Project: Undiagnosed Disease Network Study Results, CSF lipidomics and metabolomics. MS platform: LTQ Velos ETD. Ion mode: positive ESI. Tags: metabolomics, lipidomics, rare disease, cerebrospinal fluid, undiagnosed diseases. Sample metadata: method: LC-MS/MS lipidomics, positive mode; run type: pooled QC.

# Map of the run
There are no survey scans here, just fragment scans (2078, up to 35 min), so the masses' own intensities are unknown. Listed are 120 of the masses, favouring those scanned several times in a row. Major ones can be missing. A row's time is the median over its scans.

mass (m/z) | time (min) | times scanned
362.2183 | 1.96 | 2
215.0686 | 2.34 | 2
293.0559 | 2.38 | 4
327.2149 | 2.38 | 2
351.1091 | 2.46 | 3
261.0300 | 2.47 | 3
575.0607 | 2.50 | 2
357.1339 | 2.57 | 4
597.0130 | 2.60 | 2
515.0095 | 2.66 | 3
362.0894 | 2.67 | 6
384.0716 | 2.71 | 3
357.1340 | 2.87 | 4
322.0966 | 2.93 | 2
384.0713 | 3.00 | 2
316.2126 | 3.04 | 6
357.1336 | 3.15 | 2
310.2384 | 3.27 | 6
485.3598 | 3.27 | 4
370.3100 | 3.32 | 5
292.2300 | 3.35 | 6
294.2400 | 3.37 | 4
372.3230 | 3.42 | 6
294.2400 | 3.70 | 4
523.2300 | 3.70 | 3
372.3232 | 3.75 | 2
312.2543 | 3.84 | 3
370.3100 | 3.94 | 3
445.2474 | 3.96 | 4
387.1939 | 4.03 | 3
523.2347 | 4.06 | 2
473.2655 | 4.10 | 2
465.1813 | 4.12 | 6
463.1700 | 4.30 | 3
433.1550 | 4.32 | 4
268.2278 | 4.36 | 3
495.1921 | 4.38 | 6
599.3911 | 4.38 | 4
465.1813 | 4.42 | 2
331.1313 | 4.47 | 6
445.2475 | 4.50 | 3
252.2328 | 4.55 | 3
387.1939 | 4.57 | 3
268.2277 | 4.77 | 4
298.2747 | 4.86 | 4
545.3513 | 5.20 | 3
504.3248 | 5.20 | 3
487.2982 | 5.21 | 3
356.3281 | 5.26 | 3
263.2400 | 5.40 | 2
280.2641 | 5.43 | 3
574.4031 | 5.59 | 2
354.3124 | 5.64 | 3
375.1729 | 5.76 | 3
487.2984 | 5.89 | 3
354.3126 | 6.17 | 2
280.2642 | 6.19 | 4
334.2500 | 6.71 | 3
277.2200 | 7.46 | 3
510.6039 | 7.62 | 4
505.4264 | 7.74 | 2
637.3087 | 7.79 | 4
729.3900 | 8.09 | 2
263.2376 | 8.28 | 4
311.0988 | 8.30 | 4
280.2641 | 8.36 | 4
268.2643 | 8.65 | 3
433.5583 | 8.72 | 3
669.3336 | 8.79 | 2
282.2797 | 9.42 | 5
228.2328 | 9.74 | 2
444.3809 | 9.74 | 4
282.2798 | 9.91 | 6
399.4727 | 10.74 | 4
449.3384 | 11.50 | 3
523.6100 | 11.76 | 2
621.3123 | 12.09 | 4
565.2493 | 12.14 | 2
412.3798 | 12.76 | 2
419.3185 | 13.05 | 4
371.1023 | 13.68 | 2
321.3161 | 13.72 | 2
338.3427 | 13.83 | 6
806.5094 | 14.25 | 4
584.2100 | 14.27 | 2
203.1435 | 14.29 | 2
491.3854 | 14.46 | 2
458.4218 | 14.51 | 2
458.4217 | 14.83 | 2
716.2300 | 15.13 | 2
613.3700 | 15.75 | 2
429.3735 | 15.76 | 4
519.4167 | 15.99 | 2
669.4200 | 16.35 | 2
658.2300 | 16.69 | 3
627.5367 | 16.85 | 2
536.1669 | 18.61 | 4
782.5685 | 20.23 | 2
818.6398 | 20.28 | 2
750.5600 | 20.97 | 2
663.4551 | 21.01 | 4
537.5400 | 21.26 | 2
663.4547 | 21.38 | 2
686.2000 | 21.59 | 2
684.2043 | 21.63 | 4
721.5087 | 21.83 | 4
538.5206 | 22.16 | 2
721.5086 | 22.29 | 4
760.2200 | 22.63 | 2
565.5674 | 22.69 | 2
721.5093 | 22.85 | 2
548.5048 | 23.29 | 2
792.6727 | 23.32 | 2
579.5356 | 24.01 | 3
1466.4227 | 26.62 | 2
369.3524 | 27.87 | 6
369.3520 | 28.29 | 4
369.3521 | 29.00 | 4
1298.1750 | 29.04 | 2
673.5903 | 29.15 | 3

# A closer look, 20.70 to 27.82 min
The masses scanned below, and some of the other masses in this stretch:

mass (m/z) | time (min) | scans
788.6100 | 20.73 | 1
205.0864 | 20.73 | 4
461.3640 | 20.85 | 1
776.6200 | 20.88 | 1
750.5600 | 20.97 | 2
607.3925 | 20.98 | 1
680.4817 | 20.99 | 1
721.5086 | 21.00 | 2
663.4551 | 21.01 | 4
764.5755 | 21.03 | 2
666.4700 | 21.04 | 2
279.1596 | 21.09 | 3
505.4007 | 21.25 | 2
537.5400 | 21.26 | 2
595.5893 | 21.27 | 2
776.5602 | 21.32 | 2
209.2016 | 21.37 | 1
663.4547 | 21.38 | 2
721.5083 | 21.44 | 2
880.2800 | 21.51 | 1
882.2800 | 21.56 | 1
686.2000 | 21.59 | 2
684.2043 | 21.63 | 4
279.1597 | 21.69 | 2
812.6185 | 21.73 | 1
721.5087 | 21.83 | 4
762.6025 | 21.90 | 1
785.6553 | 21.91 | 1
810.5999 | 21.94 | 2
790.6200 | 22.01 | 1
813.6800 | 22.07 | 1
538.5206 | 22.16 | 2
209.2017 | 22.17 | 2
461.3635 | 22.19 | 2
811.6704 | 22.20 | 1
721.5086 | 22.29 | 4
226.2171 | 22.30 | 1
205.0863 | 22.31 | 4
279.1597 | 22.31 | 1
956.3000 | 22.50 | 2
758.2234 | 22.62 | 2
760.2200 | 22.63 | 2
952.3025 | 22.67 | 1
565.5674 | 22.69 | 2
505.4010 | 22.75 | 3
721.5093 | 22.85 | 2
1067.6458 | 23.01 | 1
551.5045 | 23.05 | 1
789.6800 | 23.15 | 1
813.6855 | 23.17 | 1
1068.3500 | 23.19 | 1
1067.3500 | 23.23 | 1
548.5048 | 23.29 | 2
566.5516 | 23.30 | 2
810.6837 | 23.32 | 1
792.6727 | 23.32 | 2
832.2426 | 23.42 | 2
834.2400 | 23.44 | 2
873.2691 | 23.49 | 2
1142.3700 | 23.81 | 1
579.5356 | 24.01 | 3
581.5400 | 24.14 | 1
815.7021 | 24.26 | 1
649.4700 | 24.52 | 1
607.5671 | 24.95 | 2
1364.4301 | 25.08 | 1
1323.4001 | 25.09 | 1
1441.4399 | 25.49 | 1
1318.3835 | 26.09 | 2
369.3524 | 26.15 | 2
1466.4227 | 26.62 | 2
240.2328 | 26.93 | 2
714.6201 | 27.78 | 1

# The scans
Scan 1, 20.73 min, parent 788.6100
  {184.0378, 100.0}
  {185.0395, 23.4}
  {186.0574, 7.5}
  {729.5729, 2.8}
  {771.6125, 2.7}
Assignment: Ion formula probably C44H87NO8P+. This ion alone may not settle the call. (p = 0.64)

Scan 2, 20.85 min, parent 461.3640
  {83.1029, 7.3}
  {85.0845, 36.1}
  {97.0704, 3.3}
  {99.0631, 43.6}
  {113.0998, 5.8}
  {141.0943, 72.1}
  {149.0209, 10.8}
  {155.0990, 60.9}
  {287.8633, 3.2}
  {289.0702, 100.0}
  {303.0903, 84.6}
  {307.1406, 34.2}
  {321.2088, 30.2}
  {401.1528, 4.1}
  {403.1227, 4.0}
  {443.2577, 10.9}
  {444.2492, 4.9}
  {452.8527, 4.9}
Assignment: Composition C29H49O4+; not identified further. This scan alone may not settle the call. Much of the strong signal is not assigned to this ion.

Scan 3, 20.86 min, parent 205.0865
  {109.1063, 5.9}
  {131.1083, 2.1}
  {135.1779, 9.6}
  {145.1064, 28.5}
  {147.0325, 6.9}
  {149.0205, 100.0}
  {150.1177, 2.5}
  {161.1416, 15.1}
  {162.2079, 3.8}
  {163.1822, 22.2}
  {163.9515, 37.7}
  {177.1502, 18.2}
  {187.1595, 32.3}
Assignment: Composition C12H13O3+; not identified further. This scan alone may not settle the call. Much of the strong signal is not assigned to this ion.

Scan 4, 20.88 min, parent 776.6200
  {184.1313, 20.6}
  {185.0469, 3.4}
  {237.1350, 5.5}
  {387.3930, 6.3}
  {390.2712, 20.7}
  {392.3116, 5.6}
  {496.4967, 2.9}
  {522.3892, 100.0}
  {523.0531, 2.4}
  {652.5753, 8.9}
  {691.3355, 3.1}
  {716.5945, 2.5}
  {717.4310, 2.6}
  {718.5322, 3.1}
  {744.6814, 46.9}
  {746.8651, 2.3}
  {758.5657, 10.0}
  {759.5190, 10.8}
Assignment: Probably PC 35:0, C43H86NO8P, as [M+H]+. This scan alone may not settle the call. (p = 0.71)

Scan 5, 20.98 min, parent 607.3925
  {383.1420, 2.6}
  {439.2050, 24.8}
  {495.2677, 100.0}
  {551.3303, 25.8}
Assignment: C38H56O4P+; most likely C38H55O4P as [M+H]+. No structure assigned. (p = 0.88). Likely class: Organic phosphoric acids and derivatives.
Ranked candidates for C38H55O4P [M+H]+: 0.16 CC(C)(C)c1ccc(OP(=O)(Oc2ccc(C(C)(C)C)cc2C(C)(C)C)Oc2ccc(C(C)(C)C)cc2C(C)(C)C)cc1 (in silico) | 0.04 (2-tert-butylphenyl) bis(2,4-ditert-butylphenyl) phosphate, CC(C)(C)c1ccc(OP(=O)(Oc2ccccc2C(C)(C)C)Oc2ccc(C(C)(C)C)cc2C(C)(C)C)c(C(C)(C)C)c1 | 0.80 other

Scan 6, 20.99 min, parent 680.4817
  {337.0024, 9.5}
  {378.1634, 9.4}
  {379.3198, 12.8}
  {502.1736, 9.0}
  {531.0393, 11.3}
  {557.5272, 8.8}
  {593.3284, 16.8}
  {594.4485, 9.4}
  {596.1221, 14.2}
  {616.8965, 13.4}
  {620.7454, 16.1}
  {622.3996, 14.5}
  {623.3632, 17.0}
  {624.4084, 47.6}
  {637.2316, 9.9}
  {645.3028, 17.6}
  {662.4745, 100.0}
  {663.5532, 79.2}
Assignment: Ion formula probably C42H67NO4P+. This ion alone may not settle the call.

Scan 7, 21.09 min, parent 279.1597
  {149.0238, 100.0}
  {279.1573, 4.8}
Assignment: C16H23O4+; most likely C16H22O4 as [M+H]+. No structure assigned. (p = 0.86) Likely class: Benzene and substituted derivatives.

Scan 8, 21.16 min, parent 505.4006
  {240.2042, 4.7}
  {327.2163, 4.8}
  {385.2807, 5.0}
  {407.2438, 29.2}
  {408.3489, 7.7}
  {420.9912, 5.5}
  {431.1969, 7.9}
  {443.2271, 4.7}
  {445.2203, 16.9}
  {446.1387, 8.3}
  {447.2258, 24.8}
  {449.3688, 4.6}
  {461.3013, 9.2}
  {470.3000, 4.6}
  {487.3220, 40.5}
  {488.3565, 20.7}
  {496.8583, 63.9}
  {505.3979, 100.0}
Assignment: Ion formula probably C30H53N2O4+. This scan alone may not settle the call.

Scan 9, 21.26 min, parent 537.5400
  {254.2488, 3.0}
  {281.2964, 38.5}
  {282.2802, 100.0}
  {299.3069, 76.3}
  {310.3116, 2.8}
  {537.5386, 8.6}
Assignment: [M+H]+ of C34H68N2O2; probably N-[2-(hexadecanoylamino)ethyl]hexadecanamide, CCCCCCCCCCCCCCCC(=O)NCCNC(=O)CCCCCCCCCCCCCCC or a near isomer. (p = 0.71) Likely class: Fatty Acyls.

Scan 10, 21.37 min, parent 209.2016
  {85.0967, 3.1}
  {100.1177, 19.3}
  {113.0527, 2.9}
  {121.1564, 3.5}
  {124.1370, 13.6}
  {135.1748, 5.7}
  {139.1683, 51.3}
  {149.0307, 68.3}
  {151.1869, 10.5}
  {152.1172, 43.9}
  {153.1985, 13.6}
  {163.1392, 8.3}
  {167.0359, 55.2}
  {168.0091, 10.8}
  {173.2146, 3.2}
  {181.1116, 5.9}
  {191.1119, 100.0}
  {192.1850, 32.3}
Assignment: Composition C13H25N2+; not identified further. This scan alone may not settle the call.

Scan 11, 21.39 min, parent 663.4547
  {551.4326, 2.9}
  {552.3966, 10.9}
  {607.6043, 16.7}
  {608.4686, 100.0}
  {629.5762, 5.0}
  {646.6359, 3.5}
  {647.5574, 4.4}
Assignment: Composition C42H64O4P+; not identified further. This scan alone may not settle the call. Much of the strong signal is not assigned to this ion.

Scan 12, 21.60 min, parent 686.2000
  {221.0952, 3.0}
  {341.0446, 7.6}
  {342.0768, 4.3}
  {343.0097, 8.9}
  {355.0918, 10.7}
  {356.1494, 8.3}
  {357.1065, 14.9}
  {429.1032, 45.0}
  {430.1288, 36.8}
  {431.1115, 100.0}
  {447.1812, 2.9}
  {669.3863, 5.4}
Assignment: Reads as siloxane background ion. This scan alone may not settle the call. (p = 0.93)

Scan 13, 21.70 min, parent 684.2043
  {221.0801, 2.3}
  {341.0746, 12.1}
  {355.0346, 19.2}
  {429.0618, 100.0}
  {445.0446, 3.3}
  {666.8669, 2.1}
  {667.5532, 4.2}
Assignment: Reads as siloxane background ion. This scan alone may not settle the call. (p = 0.93)

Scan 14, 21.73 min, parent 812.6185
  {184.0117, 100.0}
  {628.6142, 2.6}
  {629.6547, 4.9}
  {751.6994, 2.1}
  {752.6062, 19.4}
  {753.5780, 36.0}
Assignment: Ion formula probably C46H87NO8P+. This scan alone may not settle the call.

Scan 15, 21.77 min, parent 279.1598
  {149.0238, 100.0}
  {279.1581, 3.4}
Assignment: C16H23O4+; most likely C16H22O4 as [M+H]+. No structure assigned. (p = 0.86). Likely class: Benzene and substituted derivatives.
Ranked candidates for C16H22O4 [M+H]+: 0.34 Dibutyl phthalate, CCCCOC(=O)c1ccccc1C(=O)OCCCC | 0.05 Diisobutyl phthalate, CC(C)COC(=O)c1ccccc1C(=O)OCC(C)C | 0.05 Octyl hydrogen phthalate, CCCCCCCCOC(=O)c1ccccc1C(=O)O | 0.56 other

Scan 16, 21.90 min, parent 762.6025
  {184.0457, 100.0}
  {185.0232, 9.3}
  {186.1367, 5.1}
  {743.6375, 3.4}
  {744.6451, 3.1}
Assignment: Ion formula probably C42H85NO8P+.

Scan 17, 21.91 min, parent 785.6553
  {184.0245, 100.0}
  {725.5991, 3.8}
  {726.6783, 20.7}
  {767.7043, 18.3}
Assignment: Ion formula probably C45H90N2O6P+.

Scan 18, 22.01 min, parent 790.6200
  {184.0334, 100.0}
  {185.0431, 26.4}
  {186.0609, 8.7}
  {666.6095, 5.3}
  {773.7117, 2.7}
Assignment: Ion formula probably C47H84NO8+. This scan alone may not settle the call. Much of the strong signal is not assigned to this ion.

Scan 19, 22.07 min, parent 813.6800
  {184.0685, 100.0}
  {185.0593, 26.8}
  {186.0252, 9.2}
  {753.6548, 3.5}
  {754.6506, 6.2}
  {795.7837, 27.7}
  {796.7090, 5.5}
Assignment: Ion formula probably C47H94N2O6P+.

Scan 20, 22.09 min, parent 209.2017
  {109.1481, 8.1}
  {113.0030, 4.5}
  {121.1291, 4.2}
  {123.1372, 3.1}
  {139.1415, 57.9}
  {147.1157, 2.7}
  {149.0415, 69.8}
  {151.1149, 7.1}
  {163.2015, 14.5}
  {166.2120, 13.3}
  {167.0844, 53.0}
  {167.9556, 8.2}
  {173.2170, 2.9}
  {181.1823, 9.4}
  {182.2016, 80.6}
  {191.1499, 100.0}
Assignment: Ion formula probably C13H25N2+. This scan alone may not settle the call.

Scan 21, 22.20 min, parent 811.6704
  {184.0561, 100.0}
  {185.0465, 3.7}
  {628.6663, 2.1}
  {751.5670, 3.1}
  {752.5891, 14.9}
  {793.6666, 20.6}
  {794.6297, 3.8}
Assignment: Composition C47H92N2O6P+; not identified further. This scan alone may not settle the call. Much of the strong signal is not assigned to this ion.

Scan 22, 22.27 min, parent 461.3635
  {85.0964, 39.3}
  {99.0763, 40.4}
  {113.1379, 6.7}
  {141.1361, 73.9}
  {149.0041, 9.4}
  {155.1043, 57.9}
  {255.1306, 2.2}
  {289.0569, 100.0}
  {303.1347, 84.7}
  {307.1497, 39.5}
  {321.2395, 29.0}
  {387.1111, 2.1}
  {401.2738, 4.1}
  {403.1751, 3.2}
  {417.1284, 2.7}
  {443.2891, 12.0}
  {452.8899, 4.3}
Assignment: Ion formula probably C29H49O4+. This scan alone may not settle the call. Much of the strong signal is not assigned to this ion.

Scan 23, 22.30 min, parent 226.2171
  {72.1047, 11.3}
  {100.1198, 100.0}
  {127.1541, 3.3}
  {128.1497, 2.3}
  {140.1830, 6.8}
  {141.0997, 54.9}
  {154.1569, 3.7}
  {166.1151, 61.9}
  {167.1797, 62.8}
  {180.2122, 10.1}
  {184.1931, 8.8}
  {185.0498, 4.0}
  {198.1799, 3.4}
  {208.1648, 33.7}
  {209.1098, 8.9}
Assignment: Ion formula probably C14H28NO+. This scan alone may not settle the call.

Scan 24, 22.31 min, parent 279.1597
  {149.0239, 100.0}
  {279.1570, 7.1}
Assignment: C16H23O4+; most likely C16H22O4 as [M+H]+. No structure assigned. (p = 0.86). Likely class: Benzene and substituted derivatives.
Ranked candidates for C16H22O4 [M+H]+: 0.34 Dibutyl phthalate, CCCCOC(=O)c1ccccc1C(=O)OCCCC | 0.05 Octyl hydrogen phthalate, CCCCCCCCOC(=O)c1ccccc1C(=O)O | 0.05 Diisobutyl phthalate, CC(C)COC(=O)c1ccccc1C(=O)OCC(C)C | 0.56 other

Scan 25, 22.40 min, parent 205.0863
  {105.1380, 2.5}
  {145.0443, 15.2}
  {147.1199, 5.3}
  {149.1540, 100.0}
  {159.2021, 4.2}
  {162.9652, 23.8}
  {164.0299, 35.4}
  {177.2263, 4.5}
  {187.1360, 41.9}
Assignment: Ion formula probably C12H13O3+. This scan alone may not settle the call. Much of the strong signal is not assigned to this ion.

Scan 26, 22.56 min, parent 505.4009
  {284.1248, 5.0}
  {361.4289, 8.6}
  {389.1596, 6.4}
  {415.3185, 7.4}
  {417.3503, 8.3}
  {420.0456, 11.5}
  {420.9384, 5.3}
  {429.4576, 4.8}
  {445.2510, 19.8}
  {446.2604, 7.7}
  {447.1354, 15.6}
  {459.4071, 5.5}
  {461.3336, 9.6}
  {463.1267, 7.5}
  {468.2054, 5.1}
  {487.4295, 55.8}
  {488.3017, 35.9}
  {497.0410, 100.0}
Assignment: Ion formula probably C30H53N2O4+. This scan alone may not settle the call.

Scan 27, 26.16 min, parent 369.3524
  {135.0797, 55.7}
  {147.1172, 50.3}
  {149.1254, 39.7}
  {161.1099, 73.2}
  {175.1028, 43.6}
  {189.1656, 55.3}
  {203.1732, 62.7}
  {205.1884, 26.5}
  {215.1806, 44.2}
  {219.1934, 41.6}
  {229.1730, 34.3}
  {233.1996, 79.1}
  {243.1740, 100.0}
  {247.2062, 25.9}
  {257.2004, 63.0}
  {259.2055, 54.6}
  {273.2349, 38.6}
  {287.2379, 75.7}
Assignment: Composition C27H45+; not identified further. This scan alone may not settle the call. Much of the strong signal is not assigned to this ion.

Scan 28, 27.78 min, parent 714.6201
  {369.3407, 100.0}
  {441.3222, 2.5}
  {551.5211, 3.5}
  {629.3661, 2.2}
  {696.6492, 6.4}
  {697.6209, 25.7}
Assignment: Ion formula probably C49H80NO2+. This scan alone may not settle the call. (p = 0.70)

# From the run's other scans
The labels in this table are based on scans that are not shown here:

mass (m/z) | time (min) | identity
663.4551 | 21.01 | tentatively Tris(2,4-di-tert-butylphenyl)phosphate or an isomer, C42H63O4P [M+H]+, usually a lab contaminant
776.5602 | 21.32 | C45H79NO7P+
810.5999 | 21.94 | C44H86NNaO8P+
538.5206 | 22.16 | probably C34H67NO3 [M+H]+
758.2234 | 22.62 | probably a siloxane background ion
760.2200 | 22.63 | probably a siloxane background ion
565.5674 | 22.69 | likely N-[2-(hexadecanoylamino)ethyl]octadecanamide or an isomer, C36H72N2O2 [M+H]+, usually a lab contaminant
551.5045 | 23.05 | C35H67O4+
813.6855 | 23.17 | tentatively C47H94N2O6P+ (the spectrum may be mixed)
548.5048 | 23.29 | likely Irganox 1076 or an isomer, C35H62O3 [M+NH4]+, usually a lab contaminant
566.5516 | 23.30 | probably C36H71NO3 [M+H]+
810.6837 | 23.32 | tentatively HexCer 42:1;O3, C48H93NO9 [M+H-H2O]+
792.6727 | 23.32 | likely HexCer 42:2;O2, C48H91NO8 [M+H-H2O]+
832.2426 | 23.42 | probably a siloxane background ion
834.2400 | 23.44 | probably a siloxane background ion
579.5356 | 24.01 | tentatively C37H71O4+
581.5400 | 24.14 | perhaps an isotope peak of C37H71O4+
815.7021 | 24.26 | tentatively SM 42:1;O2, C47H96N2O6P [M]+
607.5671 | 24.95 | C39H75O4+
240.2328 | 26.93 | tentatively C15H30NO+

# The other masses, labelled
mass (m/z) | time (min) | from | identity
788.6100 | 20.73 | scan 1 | tentatively C44H87NO8P+
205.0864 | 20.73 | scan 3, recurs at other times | probably C12H13O3+ (the spectrum may be mixed) (perhaps background, or a peak's tail)
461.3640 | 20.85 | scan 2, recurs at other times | probably C29H49O4+ (the spectrum may be mixed) (perhaps background, or a peak's tail)
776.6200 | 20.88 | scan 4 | likely PC 35:0, C43H86NO8P [M+H]+
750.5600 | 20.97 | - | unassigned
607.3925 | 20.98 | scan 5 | probably C38H55O4P [M+H]+
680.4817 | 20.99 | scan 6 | tentatively C42H67NO4P+
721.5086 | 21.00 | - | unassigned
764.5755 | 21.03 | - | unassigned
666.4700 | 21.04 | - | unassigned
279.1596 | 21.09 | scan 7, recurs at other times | probably C16H22O4 [M+H]+ (perhaps background, or a peak's tail)
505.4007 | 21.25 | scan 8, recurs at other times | tentatively C30H53N2O4+ (perhaps background, or a peak's tail)
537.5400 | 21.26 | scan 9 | likely N-[2-(hexadecanoylamino)ethyl]hexadecanamide or an isomer, C34H68N2O2 [M+H]+, usually a lab contaminant
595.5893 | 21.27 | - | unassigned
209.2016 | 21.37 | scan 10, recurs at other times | probably C13H25N2+ (perhaps background, or a peak's tail)
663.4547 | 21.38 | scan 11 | probably C42H64O4P+ (the spectrum may be mixed)
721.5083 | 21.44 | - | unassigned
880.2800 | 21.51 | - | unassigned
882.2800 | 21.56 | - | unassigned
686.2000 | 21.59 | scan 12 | probably a siloxane background ion
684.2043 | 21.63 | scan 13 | probably a siloxane background ion
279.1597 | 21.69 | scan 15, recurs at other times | probably C16H22O4 [M+H]+ (perhaps background, or a peak's tail)
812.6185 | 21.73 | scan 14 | tentatively C46H87NO8P+
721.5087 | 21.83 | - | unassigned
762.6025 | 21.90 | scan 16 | tentatively C42H85NO8P+
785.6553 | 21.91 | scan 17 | tentatively C45H90N2O6P+
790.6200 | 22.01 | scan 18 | tentatively C47H84NO8+ (the spectrum may be mixed)
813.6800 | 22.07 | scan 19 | tentatively C47H94N2O6P+
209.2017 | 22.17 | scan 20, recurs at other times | tentatively C13H25N2+ (perhaps background, or a peak's tail)
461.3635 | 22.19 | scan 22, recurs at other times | tentatively C29H49O4+ (the spectrum may be mixed) (perhaps background, or a peak's tail)
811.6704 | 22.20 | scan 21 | probably C47H92N2O6P+ (the spectrum may be mixed)
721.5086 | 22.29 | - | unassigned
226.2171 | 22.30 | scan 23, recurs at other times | tentatively C14H28NO+ (perhaps background, or a peak's tail)
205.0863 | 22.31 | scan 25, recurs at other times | tentatively C12H13O3+ (the spectrum may be mixed) (perhaps background, or a peak's tail)
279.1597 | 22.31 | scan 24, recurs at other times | probably C16H22O4 [M+H]+ (perhaps background, or a peak's tail)
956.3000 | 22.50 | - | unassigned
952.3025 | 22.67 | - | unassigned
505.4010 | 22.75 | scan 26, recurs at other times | tentatively C30H53N2O4+ (perhaps background, or a peak's tail)
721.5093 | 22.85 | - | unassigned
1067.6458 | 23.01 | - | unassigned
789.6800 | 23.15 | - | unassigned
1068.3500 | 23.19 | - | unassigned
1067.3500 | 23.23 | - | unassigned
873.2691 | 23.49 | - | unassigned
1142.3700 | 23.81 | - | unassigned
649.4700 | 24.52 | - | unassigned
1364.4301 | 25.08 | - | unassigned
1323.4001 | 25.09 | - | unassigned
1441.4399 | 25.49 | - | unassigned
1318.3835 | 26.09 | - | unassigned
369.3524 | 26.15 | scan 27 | probably C27H45+ (the spectrum may be mixed)
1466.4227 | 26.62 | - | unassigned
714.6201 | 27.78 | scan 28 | tentatively C49H80NO2+